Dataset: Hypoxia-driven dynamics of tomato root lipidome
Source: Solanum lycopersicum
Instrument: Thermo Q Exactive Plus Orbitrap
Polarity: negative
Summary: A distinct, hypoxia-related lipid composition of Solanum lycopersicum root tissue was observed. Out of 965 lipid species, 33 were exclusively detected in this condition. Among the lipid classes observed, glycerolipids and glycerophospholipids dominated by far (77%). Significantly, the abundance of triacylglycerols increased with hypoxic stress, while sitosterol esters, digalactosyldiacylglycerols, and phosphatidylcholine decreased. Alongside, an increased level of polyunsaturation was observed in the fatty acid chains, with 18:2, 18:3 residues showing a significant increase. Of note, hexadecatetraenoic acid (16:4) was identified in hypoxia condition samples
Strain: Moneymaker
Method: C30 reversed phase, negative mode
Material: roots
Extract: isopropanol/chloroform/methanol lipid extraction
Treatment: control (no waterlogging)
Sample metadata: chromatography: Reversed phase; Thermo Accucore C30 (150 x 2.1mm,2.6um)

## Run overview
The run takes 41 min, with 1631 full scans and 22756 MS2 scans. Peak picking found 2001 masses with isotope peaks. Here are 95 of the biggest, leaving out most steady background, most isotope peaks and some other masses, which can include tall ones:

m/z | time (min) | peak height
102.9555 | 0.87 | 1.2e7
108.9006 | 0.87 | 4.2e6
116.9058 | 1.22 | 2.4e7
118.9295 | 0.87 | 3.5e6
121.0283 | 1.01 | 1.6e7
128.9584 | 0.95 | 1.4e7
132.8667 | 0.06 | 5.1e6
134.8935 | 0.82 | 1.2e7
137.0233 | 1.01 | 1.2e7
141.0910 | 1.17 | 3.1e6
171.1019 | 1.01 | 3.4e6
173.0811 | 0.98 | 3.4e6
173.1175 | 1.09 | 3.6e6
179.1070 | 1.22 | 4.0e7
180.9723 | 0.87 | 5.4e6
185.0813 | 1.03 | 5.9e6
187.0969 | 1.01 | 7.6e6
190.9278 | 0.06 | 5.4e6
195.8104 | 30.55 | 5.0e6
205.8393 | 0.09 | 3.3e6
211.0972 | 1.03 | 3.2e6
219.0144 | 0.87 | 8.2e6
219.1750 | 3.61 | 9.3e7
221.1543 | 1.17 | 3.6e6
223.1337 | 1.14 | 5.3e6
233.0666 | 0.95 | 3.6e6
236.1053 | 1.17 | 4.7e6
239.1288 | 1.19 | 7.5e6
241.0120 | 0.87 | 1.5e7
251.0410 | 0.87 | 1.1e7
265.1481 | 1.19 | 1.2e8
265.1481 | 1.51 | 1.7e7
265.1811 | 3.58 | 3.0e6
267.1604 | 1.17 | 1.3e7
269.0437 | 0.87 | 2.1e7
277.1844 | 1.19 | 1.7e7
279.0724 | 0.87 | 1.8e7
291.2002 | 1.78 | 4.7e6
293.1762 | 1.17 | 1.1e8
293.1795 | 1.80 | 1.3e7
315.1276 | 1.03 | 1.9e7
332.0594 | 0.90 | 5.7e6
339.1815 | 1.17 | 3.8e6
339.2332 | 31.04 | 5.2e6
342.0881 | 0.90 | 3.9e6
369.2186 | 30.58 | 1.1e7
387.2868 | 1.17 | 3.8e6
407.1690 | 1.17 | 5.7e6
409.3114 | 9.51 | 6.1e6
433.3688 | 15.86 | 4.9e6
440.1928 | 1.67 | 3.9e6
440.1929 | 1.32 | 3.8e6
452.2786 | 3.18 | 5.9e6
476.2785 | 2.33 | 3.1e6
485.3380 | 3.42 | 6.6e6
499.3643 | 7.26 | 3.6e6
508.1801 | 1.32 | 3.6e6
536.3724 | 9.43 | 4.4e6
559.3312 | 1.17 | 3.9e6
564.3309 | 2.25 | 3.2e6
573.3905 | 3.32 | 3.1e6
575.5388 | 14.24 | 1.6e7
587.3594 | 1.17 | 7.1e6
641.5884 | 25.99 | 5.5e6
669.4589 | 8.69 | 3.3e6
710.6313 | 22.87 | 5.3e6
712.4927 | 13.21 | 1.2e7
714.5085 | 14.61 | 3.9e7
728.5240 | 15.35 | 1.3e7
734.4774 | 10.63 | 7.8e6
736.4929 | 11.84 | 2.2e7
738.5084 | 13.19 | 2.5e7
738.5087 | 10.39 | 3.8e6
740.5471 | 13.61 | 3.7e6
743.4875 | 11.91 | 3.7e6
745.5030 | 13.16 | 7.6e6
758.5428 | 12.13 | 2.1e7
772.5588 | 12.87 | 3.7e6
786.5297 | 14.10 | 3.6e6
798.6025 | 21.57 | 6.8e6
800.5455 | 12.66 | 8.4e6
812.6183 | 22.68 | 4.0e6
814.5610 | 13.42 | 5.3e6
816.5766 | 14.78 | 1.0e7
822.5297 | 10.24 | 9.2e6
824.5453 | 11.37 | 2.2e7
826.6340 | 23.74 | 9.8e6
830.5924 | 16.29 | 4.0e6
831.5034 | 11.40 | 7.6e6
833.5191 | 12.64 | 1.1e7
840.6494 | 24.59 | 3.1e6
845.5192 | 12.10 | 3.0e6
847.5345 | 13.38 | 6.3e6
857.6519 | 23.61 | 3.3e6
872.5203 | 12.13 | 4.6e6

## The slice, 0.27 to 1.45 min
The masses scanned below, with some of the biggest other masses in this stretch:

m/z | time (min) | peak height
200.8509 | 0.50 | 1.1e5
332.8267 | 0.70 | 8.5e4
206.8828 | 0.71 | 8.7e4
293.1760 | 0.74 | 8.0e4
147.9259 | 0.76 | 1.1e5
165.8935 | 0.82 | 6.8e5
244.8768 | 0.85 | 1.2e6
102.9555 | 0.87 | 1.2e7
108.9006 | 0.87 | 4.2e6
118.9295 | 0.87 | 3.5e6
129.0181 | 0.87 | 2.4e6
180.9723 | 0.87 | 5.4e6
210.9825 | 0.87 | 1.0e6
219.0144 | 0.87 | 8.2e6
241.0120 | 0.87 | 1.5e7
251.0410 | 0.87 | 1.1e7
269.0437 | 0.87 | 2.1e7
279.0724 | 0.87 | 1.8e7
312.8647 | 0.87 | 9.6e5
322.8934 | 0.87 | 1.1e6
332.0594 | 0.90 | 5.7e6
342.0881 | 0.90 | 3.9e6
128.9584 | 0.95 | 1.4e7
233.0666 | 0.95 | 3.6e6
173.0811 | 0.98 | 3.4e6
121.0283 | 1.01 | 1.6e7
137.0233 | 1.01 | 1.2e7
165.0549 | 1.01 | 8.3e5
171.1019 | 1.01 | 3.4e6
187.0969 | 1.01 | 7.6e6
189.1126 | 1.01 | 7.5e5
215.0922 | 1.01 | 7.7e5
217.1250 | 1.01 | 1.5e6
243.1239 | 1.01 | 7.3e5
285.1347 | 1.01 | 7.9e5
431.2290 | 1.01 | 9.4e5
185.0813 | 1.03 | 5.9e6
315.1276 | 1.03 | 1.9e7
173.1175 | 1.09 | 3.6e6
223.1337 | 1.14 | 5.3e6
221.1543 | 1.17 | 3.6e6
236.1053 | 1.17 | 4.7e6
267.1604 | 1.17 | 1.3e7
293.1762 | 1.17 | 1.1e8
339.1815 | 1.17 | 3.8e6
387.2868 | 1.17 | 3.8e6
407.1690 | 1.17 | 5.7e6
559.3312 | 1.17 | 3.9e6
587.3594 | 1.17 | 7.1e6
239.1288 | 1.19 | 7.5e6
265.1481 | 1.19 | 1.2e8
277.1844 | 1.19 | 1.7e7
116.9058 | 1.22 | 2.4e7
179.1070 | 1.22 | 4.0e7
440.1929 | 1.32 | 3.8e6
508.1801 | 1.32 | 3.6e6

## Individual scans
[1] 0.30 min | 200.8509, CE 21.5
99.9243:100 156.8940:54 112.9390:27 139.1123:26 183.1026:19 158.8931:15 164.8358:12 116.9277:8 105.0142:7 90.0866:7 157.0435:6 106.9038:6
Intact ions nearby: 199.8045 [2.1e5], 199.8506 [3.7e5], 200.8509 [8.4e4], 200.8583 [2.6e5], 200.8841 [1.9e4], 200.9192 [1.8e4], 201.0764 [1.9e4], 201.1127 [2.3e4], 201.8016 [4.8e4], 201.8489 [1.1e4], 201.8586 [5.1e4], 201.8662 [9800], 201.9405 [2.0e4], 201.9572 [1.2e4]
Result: Reads as inorganic or metal-containing ion. (p = 0.80) The spectrum may be mixed.

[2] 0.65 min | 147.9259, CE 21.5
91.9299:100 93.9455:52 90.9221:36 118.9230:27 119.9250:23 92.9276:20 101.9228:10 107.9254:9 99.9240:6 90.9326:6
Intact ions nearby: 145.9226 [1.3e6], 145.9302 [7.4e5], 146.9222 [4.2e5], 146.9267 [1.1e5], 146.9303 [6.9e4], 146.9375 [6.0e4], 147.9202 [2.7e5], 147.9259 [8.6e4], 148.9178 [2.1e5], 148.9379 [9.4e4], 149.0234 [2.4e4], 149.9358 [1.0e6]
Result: Reads as inorganic or metal-containing ion. (p = 0.80) The spectrum may be mixed.

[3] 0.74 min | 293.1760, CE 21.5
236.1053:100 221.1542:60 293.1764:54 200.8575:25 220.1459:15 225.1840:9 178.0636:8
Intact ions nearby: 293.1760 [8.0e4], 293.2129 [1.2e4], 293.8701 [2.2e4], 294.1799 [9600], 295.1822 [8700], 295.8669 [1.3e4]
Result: C17H25O4-; most likely C17H26O4 as [M-H]-. No structure assigned. (p = 0.97).
Fragment ions: 221.1542: C14H21O2- (C3H4O2 lost); 236.1053: C13H16O4-•; 293.1764: C17H25O4- (precursor)
Chance of each structure for C17H26O4 [M-H]-: CC(C)(C)C1=CC(O)(CCC(=O)O)C=C(C(C)(C)C)C1=O (0.36); CCOC(=O)C1=CC(O)(C(C)(C)C)C(=O)C(C(C)(C)C)=C1 (0.04); (3,5-ditert-butyl-4-hydroxyphenyl) 3-hydroxypropanoate, CC(C)(C)c1cc(OC(=O)CCO)cc(C(C)(C)C)c1O (0.04); not listed (0.56)

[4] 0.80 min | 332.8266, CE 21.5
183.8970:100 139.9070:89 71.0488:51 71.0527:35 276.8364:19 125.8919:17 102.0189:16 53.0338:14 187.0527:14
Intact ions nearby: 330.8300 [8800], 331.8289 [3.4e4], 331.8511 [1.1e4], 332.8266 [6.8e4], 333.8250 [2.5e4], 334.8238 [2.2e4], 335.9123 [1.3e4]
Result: Reads as inorganic or metal-containing ion. (p = 0.80)

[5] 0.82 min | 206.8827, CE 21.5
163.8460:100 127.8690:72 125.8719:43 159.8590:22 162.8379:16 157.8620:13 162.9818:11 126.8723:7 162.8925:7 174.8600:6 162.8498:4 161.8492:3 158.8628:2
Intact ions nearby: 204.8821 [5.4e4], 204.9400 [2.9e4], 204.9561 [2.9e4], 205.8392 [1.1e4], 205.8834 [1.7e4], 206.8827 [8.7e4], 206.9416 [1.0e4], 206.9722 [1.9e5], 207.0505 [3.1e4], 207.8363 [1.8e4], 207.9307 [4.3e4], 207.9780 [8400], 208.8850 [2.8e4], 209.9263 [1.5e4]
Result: Reads as inorganic or metal-containing ion. (p = 0.65) The spectrum may be mixed.

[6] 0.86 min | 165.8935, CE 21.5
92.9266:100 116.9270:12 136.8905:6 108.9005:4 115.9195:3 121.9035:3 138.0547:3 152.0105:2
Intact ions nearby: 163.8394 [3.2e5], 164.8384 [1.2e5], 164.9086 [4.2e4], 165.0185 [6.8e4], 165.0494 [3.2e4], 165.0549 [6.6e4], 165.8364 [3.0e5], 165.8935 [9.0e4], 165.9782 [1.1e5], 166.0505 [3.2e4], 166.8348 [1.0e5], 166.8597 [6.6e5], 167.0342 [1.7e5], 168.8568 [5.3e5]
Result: Reads as inorganic or metal-containing ion. (p = 0.80) The spectrum may be mixed.

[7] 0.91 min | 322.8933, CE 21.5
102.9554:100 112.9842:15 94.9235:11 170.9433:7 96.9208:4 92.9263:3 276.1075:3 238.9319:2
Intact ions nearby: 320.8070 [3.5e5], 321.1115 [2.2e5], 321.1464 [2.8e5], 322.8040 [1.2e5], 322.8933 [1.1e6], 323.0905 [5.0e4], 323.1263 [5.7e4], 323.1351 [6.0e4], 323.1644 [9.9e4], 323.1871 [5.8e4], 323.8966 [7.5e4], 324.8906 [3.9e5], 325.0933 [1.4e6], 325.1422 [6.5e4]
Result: Reads as inorganic or metal-containing ion. (p = 0.80)

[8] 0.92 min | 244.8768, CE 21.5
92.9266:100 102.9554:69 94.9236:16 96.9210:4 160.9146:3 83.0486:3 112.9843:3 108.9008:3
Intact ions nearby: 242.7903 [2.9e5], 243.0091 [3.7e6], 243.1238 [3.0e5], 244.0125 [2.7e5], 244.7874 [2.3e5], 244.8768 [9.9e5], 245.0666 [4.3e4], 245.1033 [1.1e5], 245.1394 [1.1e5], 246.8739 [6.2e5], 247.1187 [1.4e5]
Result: Reads as inorganic or metal-containing ion. (p = 0.80)

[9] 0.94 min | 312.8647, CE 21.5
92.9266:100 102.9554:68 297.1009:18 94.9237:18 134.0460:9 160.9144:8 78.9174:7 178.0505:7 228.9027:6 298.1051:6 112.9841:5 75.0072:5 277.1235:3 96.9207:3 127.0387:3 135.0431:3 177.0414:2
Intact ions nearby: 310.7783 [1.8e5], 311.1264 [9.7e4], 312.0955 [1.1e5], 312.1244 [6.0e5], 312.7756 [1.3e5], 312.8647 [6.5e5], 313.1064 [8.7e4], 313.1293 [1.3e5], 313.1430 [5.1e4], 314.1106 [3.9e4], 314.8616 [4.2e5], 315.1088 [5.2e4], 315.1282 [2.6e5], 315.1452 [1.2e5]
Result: Reads as inorganic or metal-containing ion. (p = 0.80) The spectrum may be mixed.

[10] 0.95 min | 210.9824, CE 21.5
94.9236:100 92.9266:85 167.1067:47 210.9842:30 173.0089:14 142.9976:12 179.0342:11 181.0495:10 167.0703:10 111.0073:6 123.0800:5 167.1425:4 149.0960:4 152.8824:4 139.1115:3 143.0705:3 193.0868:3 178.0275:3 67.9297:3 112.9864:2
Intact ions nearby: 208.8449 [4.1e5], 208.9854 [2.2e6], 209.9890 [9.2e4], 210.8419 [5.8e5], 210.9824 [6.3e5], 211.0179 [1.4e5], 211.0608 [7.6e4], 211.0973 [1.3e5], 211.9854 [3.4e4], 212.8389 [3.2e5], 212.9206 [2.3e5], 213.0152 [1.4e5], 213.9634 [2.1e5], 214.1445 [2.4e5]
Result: Tentative composition C6H6ClO6-. What was isolated is the M+2 isotope of that ion. The spectrum may be mixed.

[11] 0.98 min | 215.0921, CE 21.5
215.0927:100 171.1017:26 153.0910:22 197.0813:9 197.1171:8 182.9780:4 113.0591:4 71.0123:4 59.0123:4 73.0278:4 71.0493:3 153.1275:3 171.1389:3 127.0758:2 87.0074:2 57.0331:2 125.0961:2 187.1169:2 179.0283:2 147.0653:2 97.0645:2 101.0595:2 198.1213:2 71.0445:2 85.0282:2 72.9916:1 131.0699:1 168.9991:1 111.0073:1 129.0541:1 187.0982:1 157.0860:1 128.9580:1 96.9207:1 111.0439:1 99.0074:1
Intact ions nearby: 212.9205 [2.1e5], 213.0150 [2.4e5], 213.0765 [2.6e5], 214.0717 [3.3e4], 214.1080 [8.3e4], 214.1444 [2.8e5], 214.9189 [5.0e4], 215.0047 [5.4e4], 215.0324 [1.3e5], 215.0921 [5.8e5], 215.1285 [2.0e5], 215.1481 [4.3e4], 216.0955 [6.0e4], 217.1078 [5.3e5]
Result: Tentative composition C10H15O5-.

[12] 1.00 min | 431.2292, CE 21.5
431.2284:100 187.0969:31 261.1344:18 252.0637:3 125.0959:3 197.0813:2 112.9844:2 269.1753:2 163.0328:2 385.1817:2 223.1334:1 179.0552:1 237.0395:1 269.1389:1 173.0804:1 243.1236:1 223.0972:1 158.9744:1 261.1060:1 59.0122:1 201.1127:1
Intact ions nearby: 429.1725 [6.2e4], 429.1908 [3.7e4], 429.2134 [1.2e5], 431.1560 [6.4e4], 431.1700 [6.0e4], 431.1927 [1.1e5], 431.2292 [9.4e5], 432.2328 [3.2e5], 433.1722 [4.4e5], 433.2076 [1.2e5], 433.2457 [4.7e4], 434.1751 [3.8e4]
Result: C21H35O9-; most likely C21H36O9 as [M-H]-. No structure assigned. This ion alone may not settle the call. (p = 0.75).
Fragment ions: 179.0552: C6H11O6-; 187.0969: C9H15O4-; 197.0813: C10H13O4-; 223.1334: C13H19O3-; 237.0395: C11H9O6-; 261.1344: C12H21O6-; 269.1753: C15H25O4-; 431.2284: C21H35O9- (precursor)

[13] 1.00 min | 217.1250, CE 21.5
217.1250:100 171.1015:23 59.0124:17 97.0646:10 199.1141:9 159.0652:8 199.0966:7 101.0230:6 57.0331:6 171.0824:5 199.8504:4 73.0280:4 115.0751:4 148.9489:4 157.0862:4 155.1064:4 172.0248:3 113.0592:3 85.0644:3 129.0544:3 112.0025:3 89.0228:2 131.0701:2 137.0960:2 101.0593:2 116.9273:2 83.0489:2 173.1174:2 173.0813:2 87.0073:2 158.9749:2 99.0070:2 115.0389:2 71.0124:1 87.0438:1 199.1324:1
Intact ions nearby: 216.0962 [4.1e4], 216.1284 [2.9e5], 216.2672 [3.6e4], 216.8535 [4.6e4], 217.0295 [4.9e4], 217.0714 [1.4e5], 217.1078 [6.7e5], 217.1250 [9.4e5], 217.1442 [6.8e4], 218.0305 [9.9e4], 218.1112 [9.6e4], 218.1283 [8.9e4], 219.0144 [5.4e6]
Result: Precursor loses H2O to 199.1141. The spectrum may be mixed.

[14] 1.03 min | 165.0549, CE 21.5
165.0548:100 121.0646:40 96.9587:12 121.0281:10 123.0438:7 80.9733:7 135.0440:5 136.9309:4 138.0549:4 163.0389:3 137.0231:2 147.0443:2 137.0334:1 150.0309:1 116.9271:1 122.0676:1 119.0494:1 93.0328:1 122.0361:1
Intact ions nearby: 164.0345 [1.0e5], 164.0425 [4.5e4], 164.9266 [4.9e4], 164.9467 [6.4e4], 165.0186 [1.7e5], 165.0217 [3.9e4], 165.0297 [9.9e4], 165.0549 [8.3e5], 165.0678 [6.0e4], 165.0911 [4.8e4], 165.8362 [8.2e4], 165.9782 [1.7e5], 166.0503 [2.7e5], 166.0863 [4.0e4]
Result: Precursor loses CH2O to 135.0440, C2H2O to 123.0438, CO2 to 121.0646.

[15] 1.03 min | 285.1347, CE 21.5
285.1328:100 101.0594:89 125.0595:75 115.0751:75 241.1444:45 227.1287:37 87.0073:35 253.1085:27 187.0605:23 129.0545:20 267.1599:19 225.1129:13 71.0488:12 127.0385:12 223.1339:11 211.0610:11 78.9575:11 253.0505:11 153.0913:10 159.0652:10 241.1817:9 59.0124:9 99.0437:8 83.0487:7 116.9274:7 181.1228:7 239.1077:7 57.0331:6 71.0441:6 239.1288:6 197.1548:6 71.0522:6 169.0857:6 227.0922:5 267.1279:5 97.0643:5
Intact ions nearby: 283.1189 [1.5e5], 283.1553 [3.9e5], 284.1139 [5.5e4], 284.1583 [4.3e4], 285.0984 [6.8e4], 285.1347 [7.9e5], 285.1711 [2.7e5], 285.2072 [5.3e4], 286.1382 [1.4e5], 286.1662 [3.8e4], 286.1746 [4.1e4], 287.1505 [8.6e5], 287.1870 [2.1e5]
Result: Tentative composition C14H21O6-.

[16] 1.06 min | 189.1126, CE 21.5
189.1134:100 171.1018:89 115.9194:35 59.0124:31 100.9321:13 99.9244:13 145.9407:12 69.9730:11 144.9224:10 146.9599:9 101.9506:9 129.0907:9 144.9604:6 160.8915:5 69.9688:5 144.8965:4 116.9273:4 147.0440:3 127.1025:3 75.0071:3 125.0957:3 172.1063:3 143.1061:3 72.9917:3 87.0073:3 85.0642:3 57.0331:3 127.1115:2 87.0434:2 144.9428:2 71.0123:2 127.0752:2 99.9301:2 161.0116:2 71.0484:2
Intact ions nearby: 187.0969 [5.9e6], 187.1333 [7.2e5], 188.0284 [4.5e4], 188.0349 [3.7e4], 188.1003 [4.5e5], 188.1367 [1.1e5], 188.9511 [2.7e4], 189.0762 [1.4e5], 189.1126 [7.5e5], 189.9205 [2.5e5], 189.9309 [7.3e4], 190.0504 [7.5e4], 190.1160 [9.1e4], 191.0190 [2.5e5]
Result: C9H17O4-; most likely C9H18O4 as [M-H]-. No structure assigned.

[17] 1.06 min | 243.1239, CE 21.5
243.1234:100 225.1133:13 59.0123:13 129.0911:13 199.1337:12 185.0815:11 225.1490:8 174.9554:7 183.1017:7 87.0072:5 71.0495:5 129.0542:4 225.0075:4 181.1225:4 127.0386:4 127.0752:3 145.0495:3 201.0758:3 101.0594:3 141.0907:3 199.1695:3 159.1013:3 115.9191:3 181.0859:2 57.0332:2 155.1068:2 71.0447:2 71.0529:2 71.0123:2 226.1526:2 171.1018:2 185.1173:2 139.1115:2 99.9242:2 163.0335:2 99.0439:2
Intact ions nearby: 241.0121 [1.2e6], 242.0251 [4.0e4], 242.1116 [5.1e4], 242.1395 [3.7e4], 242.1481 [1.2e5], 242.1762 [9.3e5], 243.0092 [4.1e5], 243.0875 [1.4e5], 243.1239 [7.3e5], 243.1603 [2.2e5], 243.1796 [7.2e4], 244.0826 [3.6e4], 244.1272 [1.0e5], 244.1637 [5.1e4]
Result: Tentative composition C12H19O5-. The spectrum may be mixed.

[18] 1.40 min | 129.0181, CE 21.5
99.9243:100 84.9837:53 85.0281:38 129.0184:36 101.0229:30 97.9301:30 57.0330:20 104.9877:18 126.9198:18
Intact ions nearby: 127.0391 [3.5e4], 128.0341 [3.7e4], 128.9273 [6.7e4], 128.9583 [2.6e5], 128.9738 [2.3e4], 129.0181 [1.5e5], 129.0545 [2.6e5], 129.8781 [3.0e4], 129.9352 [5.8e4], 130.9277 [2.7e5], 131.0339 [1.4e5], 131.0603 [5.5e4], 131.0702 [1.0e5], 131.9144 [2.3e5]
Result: Reads as inorganic or metal-containing ion. (p = 0.80) The spectrum may be mixed.

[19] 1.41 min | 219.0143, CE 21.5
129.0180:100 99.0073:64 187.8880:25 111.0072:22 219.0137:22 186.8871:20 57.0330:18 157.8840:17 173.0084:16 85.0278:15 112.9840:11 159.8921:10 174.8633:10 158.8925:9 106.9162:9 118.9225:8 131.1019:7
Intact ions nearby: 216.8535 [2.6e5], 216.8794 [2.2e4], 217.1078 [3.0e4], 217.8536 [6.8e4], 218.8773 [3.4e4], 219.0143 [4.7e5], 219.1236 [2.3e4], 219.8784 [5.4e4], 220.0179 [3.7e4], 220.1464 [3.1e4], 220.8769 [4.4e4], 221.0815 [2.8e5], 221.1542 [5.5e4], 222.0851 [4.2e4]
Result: Tentative composition C7H7O8-.

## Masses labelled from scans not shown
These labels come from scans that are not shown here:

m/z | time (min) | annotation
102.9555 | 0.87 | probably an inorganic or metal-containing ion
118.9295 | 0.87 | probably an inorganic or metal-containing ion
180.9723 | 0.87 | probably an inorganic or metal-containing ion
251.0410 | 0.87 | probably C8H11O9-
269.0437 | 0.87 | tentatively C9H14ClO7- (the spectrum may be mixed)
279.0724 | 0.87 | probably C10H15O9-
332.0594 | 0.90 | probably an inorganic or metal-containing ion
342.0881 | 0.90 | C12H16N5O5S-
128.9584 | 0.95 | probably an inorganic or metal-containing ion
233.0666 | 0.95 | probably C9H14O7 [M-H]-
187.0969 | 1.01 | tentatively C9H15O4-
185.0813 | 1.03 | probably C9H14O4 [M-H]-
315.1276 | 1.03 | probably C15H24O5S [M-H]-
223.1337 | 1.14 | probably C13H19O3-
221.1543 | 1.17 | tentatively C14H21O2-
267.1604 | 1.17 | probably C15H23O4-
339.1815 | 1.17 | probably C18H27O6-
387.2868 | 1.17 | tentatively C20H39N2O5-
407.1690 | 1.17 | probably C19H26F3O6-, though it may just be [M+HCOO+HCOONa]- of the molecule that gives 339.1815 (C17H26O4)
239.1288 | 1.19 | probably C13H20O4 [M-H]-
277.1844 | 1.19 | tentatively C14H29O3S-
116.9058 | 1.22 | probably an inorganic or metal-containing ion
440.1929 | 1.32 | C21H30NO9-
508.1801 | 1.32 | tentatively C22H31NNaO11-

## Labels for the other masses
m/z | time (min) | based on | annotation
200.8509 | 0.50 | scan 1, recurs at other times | probably an inorganic or metal-containing ion (perhaps background, or a peak's tail)
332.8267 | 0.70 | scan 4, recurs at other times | probably an inorganic or metal-containing ion (perhaps background, or a peak's tail)
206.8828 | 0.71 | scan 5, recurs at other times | probably an inorganic or metal-containing ion (perhaps background, or a peak's tail)
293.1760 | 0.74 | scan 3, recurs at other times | probably C17H26O4 [M-H]- (perhaps background, or a peak's tail)
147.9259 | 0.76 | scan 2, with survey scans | probably an isotope peak of 145.9301
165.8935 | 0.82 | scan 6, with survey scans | probably an isotope peak of 163.8965
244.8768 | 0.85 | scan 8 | probably an inorganic or metal-containing ion
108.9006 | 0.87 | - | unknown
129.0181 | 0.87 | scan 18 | probably an inorganic or metal-containing ion
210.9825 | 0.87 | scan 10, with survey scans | probably an isotope peak of 208.9855
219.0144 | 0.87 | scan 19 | tentatively C7H7O8-
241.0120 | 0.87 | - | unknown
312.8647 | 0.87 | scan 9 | probably an inorganic or metal-containing ion
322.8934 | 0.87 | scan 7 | probably an inorganic or metal-containing ion
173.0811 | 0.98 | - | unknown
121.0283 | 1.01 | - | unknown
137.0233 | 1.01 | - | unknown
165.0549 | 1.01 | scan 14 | unknown
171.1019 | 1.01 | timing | probably [M-H-H2O]- of the molecule that gives 189.1126 (C9H18O4)
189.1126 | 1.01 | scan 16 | probably C9H18O4 [M-H]-
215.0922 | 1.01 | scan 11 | tentatively C10H15O5-
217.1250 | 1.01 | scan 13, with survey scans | probably an isotope peak of 215.1285
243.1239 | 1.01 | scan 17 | tentatively C12H19O5- (the spectrum may be mixed)
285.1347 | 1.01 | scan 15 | tentatively C14H21O6-
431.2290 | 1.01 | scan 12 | probably C21H36O9 [M-H]-
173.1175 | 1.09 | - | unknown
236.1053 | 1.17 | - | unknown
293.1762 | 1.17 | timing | probably [M-H]- of the molecule that gives 339.1815 (C17H26O4)
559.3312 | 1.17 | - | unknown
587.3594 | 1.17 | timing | probably [2M-H]- of the molecule that gives 339.1815 (C17H26O4)
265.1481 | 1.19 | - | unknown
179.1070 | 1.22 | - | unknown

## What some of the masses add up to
- At 1.01 min, 2 masses probably come from one molecule, C9H18O4: 189.1126 [M-H]- and 171.1019 [M-H-H2O]-.
- At 1.17 min, 3 masses probably come from one molecule, C17H26O4: 339.1815 [M+HCOO]-, 293.1762 [M-H]- and 587.3594 [2M-H]-.